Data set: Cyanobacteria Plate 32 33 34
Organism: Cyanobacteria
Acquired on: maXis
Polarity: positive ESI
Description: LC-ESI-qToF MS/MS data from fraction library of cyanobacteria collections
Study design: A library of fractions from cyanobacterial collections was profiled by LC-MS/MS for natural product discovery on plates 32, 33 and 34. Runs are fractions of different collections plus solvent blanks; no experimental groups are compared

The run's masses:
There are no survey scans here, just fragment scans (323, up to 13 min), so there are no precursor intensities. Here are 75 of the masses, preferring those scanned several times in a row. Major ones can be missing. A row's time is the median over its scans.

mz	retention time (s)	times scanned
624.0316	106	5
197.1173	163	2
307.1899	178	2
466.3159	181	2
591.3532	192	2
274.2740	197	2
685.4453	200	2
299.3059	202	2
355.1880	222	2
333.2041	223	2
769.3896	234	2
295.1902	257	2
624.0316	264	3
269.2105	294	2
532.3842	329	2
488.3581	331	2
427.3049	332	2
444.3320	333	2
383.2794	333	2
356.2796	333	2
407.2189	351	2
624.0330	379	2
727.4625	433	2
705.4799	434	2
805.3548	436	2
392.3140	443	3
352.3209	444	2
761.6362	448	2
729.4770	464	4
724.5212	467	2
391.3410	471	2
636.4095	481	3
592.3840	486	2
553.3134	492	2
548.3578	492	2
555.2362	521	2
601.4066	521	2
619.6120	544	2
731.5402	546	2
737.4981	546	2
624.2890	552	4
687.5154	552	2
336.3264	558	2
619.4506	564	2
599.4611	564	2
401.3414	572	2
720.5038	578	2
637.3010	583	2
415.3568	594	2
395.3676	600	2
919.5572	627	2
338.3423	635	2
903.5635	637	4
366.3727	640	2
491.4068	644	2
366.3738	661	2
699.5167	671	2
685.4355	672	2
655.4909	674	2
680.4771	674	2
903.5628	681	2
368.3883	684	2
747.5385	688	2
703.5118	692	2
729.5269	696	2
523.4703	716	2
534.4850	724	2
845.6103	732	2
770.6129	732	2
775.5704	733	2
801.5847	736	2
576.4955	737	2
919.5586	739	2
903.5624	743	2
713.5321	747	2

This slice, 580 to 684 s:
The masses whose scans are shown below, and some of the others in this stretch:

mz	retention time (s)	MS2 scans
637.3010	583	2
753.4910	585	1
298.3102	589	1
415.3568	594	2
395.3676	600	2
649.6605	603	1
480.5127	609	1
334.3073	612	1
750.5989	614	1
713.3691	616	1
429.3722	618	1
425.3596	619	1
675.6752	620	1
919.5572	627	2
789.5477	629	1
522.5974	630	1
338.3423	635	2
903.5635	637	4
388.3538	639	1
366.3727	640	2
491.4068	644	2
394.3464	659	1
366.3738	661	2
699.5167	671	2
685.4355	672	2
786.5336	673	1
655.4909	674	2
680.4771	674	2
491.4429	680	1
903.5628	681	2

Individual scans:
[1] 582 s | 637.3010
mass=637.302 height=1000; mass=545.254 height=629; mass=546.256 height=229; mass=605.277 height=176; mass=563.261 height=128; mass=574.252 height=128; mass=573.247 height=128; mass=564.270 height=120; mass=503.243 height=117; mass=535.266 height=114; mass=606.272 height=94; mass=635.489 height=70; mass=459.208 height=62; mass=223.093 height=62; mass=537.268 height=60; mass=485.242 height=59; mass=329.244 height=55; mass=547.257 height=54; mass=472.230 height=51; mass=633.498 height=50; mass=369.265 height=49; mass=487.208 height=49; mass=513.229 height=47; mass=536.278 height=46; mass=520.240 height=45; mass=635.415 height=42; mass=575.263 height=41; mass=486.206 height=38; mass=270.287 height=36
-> C37H41N4O6+; most likely C37H40N4O6 as [M+H]+. No structure assigned. Estimated probability 0.94. Likely class: Tetrapyrroles and derivatives.
Structure candidates for C37H40N4O6 [M+H]+, most likely first:
- C=Cc1c(C)c2cc3[nH]c(cc4nc(c(CC(=O)OC)c5nc(cc1[nH]2)C(C)=C5C(=O)OC)C(CCC(=O)OC)C4C)c(C)c3C=C 33%
- C=Cc1cc2cc3[nH]c(cc4nc(cc5nc(cc1[nH]2)C(C)=C5CCC(=O)OC)C(CCC(=O)OC)=C4C)c(C)c3CCC(=O)OC 3%
- other 64%
Peaks:
- 223.093 = C7H15N2O6+
- 486.206 = C33H28NO3+
- 513.229 = C32H33O6+
- 520.240 = C36H30N3O+
- 535.266 = C30H37N3O6+•
- 545.254 = C34H33N4O3+ (loss of C3H8O3)
- 564.270 = C34H36N4O4+•
- 573.247 = C35H33N4O4+
- 575.263 = C35H35N4O4+ (loss of C2H6O2)
- 605.277 = C36H37N4O5+ (loss of CH4O)
- 637.302 = C37H41N4O6+ precursor

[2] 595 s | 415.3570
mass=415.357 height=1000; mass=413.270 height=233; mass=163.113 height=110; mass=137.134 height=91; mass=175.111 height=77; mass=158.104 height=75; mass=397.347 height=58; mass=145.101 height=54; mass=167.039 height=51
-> Composition C28H47O2+; not identified further. A better scan would help confirm this.

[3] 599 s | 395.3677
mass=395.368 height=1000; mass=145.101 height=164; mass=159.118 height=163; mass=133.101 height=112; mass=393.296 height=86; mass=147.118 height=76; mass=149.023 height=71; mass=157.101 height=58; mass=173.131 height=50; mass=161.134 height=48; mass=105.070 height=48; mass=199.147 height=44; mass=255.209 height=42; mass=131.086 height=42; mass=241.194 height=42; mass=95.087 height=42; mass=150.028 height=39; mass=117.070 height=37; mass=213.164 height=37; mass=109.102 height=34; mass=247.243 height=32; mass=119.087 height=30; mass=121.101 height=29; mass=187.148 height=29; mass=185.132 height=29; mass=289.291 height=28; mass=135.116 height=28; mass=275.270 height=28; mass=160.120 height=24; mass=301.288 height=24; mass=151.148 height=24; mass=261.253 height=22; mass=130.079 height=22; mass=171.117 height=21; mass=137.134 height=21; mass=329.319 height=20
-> Ion formula probably C29H47+. Estimated probability 0.88. Likely class: Steroids and steroid derivatives.
Structure candidates, most likely first:
- Ikshusterol, CCC(CCC(C)C1CCC2C3C(O)C=C4CC(O)CCC4(C)C3CCC12C)C(C)C as [M+H-2H2O]+ 19%
- Stigmast-4-ene-3,6-diol, CCC(CCC(C)C1CCC2C3CC(O)C4=CC(O)CCC4(C)C3CCC12C)C(C)C as [M+H-2H2O]+ 4%
- CCC(CCC(C)C1CCC2C3C=CC4=CC=CCC4(C)C3CCC12C)C(C)C as [M+H]+ 4%
- other 73%
Peaks:
- 105.070 = C8H9+
- 117.070 = C9H9+
- 119.087 = C9H11+
- 121.101 = C9H13+
- 130.079 = C10H10+•
- 131.086 = C10H11+
- 133.101 = C10H13+
- 135.116 = C10H15+
- 145.101 = C11H13+
- 147.118 = C11H15+
- 151.148 = C11H19+
- 157.101 = C12H13+
- 171.117 = C13H15+
- 173.131 = C13H17+
- 185.132 = C14H17+
- 187.148 = C14H19+
- 199.147 = C15H19+
- 213.164 = C16H21+
- 241.194 = C18H25+
- 247.243 = C18H31+
- 255.209 = C19H27+
- 301.288 = C22H37+ (loss of C7H10)
- 329.319 = C24H41+ (loss of C5H6)
- 395.368 = C29H47+ precursor

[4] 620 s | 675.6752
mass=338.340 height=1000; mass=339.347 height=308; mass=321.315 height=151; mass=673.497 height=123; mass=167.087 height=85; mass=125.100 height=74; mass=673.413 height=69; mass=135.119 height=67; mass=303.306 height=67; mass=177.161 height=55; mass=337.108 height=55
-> Composition C44H87N2O2+; not identified further. Estimated probability 0.98.
Peaks:
- 177.161 = C8H21N2O2+
- 303.306 = C22H39+
- 321.315 = C22H41O+
- 338.340 = C22H44NO+

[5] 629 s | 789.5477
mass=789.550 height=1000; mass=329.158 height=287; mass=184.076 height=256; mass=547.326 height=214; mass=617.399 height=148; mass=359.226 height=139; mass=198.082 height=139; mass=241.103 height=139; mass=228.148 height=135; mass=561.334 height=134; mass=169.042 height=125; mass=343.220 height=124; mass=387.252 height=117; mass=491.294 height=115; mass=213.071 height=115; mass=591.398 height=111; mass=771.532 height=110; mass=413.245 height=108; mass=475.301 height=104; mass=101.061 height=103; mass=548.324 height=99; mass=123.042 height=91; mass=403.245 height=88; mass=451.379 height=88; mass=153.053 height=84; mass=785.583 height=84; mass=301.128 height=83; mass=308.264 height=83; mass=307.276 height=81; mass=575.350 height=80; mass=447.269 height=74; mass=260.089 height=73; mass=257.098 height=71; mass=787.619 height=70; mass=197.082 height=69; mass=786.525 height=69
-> Precursor loses H2O to 771.532. Low-mass fragments fit 101.061 C5H9O2+. Formula: undetermined. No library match.

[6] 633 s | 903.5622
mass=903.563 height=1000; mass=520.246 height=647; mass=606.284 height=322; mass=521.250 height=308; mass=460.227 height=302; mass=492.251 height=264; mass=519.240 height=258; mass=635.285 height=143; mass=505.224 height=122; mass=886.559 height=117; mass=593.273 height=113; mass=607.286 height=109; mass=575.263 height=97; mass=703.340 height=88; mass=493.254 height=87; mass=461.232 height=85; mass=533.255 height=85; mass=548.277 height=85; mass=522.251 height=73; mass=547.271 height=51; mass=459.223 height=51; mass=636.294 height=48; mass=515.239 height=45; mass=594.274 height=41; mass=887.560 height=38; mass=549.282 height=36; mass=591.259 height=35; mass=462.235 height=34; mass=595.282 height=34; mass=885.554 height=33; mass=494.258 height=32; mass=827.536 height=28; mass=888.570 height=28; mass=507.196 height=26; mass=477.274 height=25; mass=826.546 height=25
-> C55H75N4O7+; most likely C55H74N4O7 as [M+H]+. No structure assigned. A better scan would help confirm this. Estimated probability 0.70.
Peaks:
- 459.223 = C23H31N4O6+
- 460.227 = C32H30NO2+
- 515.239 = C32H35O6+
- 575.263 = C35H35N4O4+
- 591.259 = C35H35N4O5+
- 593.273 = C35H37N4O5+
- 595.282 = C36H39N2O6+
- 606.284 = C38H40NO6+
- 635.285 = C37H39N4O6+
- 636.294 = C39H42NO7+
- 703.340 = C43H47N2O7+
- 885.554 = C55H73N4O6+ (loss of H2O)
- 886.559 = C55H74N4O6+•
- 903.563 = C55H75N4O7+ precursor

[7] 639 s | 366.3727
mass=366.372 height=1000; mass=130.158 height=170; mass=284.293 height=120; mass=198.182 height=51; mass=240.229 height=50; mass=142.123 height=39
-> C24H48NO+; most likely C24H47NO as [M+H]+. No structure assigned. Estimated probability 0.93. Likely class: Fatty Acyls.
Structure candidates for C24H47NO [M+H]+, most likely first:
- CCCCCCC=CCCCCCCCC(=O)NCCCCCCCC (in silico) 13%
- amylamine-C19:1, CCCCCCCCC=CCCCCCCCCC(=O)NCCCCC 3%
- other 84%
Peaks:
- 130.158 = C8H20N+
- 142.123 = C8H16NO+
- 284.293 = C18H38NO+ (loss of C6H10)
- 366.372 = C24H48NO+ precursor

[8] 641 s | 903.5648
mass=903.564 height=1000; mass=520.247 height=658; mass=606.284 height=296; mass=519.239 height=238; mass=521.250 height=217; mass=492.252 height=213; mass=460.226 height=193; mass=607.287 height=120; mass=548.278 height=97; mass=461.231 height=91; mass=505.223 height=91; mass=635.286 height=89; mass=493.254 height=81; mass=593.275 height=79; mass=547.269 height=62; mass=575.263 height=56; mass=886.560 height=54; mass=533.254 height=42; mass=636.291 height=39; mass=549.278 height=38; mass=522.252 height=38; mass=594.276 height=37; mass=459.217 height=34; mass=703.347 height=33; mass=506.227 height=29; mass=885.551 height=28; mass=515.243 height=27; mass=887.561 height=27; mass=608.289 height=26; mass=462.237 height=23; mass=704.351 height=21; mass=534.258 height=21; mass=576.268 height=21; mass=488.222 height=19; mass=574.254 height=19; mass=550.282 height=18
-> Ion formula probably C55H75N4O7+. Estimated probability 0.76. Likely class: Tetrapyrroles and derivatives. A better scan would help confirm this.
Peaks:
- 575.263 = C35H35N4O4+
- 593.275 = C35H37N4O5+
- 606.284 = C38H40NO6+
- 635.286 = C37H39N4O6+
- 703.347 = C42H47N4O6+
- 885.551 = C55H73N4O6+ (loss of H2O)
- 903.564 = C55H75N4O7+ precursor

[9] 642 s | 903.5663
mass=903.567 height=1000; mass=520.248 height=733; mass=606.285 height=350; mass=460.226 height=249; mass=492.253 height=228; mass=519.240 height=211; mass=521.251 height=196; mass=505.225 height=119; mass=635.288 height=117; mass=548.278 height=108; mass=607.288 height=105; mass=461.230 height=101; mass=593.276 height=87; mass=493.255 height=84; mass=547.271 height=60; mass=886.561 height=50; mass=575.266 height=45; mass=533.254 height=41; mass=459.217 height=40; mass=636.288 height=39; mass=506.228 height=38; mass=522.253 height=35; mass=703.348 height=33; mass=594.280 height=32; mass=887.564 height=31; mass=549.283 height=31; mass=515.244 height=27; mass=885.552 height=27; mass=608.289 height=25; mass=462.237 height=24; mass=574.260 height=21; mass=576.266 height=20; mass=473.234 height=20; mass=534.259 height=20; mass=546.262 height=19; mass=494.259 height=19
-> Ion formula probably C55H75N4O7+. Estimated probability 0.76. Likely class: Tetrapyrroles and derivatives. A better scan would help confirm this.
Peaks:
- 460.226 = C32H30NO2+
- 492.253 = C33H34NO3+
- 520.248 = C34H34NO4+
- 575.266 = C35H35N4O4+
- 593.276 = C35H37N4O5+
- 606.285 = C38H40NO6+
- 635.288 = C37H39N4O6+
- 703.348 = C42H47N4O6+
- 903.567 = C55H75N4O7+ precursor

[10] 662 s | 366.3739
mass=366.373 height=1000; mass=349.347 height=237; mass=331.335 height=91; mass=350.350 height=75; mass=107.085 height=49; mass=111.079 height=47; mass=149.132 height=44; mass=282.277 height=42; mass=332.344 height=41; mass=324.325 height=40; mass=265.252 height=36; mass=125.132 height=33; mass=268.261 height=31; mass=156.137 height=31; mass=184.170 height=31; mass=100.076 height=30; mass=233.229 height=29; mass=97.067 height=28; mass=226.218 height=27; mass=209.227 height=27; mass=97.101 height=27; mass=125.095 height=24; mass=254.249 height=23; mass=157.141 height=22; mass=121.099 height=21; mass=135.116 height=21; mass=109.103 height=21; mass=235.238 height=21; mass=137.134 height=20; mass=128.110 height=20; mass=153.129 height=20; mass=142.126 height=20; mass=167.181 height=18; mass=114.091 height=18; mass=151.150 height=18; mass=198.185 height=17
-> Tentatively the lipid FA 24:1 amide (C24H47NO, [M+H]+). Estimated probability 0.59.
Peaks:
- 97.101 = C7H13+
- 100.076 = C5H10NO+
- 107.085 = C8H11+
- 114.091 = C6H12NO+
- 125.132 = C9H17+
- 135.116 = C10H15+
- 149.132 = C11H17+
- 156.137 = C9H18NO+
- 184.170 = C11H22NO+
- 198.185 = C12H24NO+
- 209.227 = C15H29+
- 226.218 = C14H28NO+
- 254.249 = C16H32NO+
- 265.252 = C18H33O+
- 324.325 = C21H42NO+ (loss of C3H6)
- 331.335 = C24H43+ (loss of H2O + NH3)
- 349.347 = C24H45O+ (loss of NH3)
- 366.373 = C24H48NO+ precursor

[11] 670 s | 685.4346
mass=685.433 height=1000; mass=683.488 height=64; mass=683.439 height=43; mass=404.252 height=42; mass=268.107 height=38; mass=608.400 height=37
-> Ion formula probably C42H63NaO4P+. Another ion of the same compound would help confirm this.

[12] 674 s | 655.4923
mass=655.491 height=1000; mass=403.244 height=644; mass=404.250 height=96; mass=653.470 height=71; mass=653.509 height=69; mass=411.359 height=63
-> Ion formula probably C39H68NaO6+. Estimated probability 0.54.
Peaks:
- 403.244 = C22H36NaO5+
- 411.359 = C27H48NaO+
- 655.491 = C39H68NaO6+ precursor

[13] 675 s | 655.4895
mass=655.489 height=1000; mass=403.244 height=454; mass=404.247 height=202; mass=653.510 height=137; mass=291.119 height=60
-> Ion formula probably C39H68NaO6+. Estimated probability 0.54.
Peaks:
- 291.119 = C14H20NaO5+
- 403.244 = C22H36NaO5+
- 655.489 = C39H68NaO6+ precursor

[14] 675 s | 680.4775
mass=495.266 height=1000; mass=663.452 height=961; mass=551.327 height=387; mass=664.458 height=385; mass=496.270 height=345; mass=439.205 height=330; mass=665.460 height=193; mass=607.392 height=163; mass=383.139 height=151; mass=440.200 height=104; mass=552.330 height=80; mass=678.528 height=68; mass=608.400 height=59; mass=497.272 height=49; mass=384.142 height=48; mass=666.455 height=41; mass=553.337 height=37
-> Likely Tris(2,4-di-tert-butylphenyl)phosphate, CC(C)(C)c1ccc(OP(=O)(Oc2ccc(C(C)(C)C)cc2C(C)(C)C)Oc2ccc(C(C)(C)C)cc2C(C)(C)C)c(C(C)(C)C)c1 (C42H63O4P, [M+NH4]+). Estimated probability 0.83. Likely class: Organic phosphoric acids and derivatives.
Structure candidates for C42H63O4P [M+NH4]+, most likely first:
- Tris(2,4-di-tert-butylphenyl)phosphate, CC(C)(C)c1ccc(OP(=O)(Oc2ccc(C(C)(C)C)cc2C(C)(C)C)Oc2ccc(C(C)(C)C)cc2C(C)(C)C)c(C(C)(C)C)c1 83%
- other 17%
Peaks:
- 383.139 = C22H24O4P+
- 439.205 = C26H32O4P+
- 440.200 = C25H31NO4P+
- 495.266 = C30H40O4P+
- 551.327 = C34H48O4P+
- 607.392 = C38H56O4P+ (loss of C4H11N)
- 663.452 = C42H64O4P+ (loss of NH3)
- 665.460 = C41H64NO4P+•

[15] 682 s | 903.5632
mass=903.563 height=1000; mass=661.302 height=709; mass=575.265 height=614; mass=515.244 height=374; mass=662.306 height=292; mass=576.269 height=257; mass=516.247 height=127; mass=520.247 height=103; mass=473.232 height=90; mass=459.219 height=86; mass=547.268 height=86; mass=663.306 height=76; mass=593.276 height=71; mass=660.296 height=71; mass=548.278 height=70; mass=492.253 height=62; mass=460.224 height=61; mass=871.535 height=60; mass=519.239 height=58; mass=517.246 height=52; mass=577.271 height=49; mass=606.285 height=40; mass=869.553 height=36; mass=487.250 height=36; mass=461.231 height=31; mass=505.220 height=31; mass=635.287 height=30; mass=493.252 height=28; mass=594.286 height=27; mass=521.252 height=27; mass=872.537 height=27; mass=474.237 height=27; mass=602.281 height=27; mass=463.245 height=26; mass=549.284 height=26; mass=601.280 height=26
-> [M+H]+ of C55H74N4O7; a weak lead is C=Cc1c(C)c2cc3nc(c4c5nc(cc6[nH]c(cc1[nH]2)c(C)c6CC)C(C)=C5C(=O)OC4(O)C(=O)OC)C(CCC(=O)OCC=C(C)CCCC(C)CCCC(C)CCCC(C)C)C3C or something close to it. A better scan would help confirm this. Estimated probability 0.56.
Peaks:
- 492.253 = C33H34NO3+
- 575.265 = C35H35N4O4+
- 593.276 = C35H37N4O5+
- 606.285 = C38H40NO6+
- 635.287 = C37H39N4O6+
- 660.296 = C41H42NO7+
- 661.302 = C39H41N4O6+
- 871.535 = C54H71N4O6+ (loss of CH4O)
- 903.563 = C55H75N4O7+ precursor

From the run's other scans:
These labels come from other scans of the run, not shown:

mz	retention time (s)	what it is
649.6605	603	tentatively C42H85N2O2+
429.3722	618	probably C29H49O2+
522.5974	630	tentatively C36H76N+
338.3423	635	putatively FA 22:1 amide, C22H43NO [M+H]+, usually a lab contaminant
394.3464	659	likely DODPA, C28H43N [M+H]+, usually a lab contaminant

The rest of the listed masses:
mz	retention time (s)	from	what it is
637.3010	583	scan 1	probably C37H40N4O6 [M+H]+
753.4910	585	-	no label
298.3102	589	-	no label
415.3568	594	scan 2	probably C28H47O2+
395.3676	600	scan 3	tentatively C29H47+
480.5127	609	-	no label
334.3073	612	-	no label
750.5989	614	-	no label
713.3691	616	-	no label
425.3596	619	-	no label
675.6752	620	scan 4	C44H87N2O2+
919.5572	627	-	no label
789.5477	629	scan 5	no label
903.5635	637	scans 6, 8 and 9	probably C55H74N4O7 [M+H]+
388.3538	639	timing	probably [M+Na]+ of the molecule that gives 366.3727 (C24H47NO)
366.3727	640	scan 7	probably C24H47NO [M+H]+
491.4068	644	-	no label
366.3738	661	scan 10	tentatively FA 24:1 amide, C24H47NO [M+H]+, usually a lab contaminant
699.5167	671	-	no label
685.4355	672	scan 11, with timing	probably [M+Na]+ of the molecule that gives 680.4771 (likely Tris(2,4-di-tert-butylphenyl)phosphate), usually a lab contaminant
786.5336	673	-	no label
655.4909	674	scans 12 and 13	tentatively C39H68NaO6+
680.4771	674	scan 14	likely Tris(2,4-di-tert-butylphenyl)phosphate, C42H63O4P [M+NH4]+, usually a lab contaminant
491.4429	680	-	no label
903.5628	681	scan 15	tentatively C=Cc1c(C)c2cc3nc(c4c5nc(cc6[nH]c(cc1[nH]2)c(C)c6CC)C(C)=C5C(=O)OC4(O)C(=O)OC)C(CCC(=O)OCC=C(C)CCCC(C)CCCC(C)CCCC(C)C)C3C or an isomer, C55H74N4O7 [M+H]+

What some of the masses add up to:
- At 640 s, 2 masses probably come from one molecule, C24H47NO: 366.3727 [M+H]+ and 388.3538 [M+Na]+.
- At 674 s, 2 masses probably come from one molecule, likely Tris(2,4-di-tert-butylphenyl)phosphate (C42H63O4P), usually a lab contaminant: 680.4771 [M+NH4]+ and 685.4355 [M+Na]+.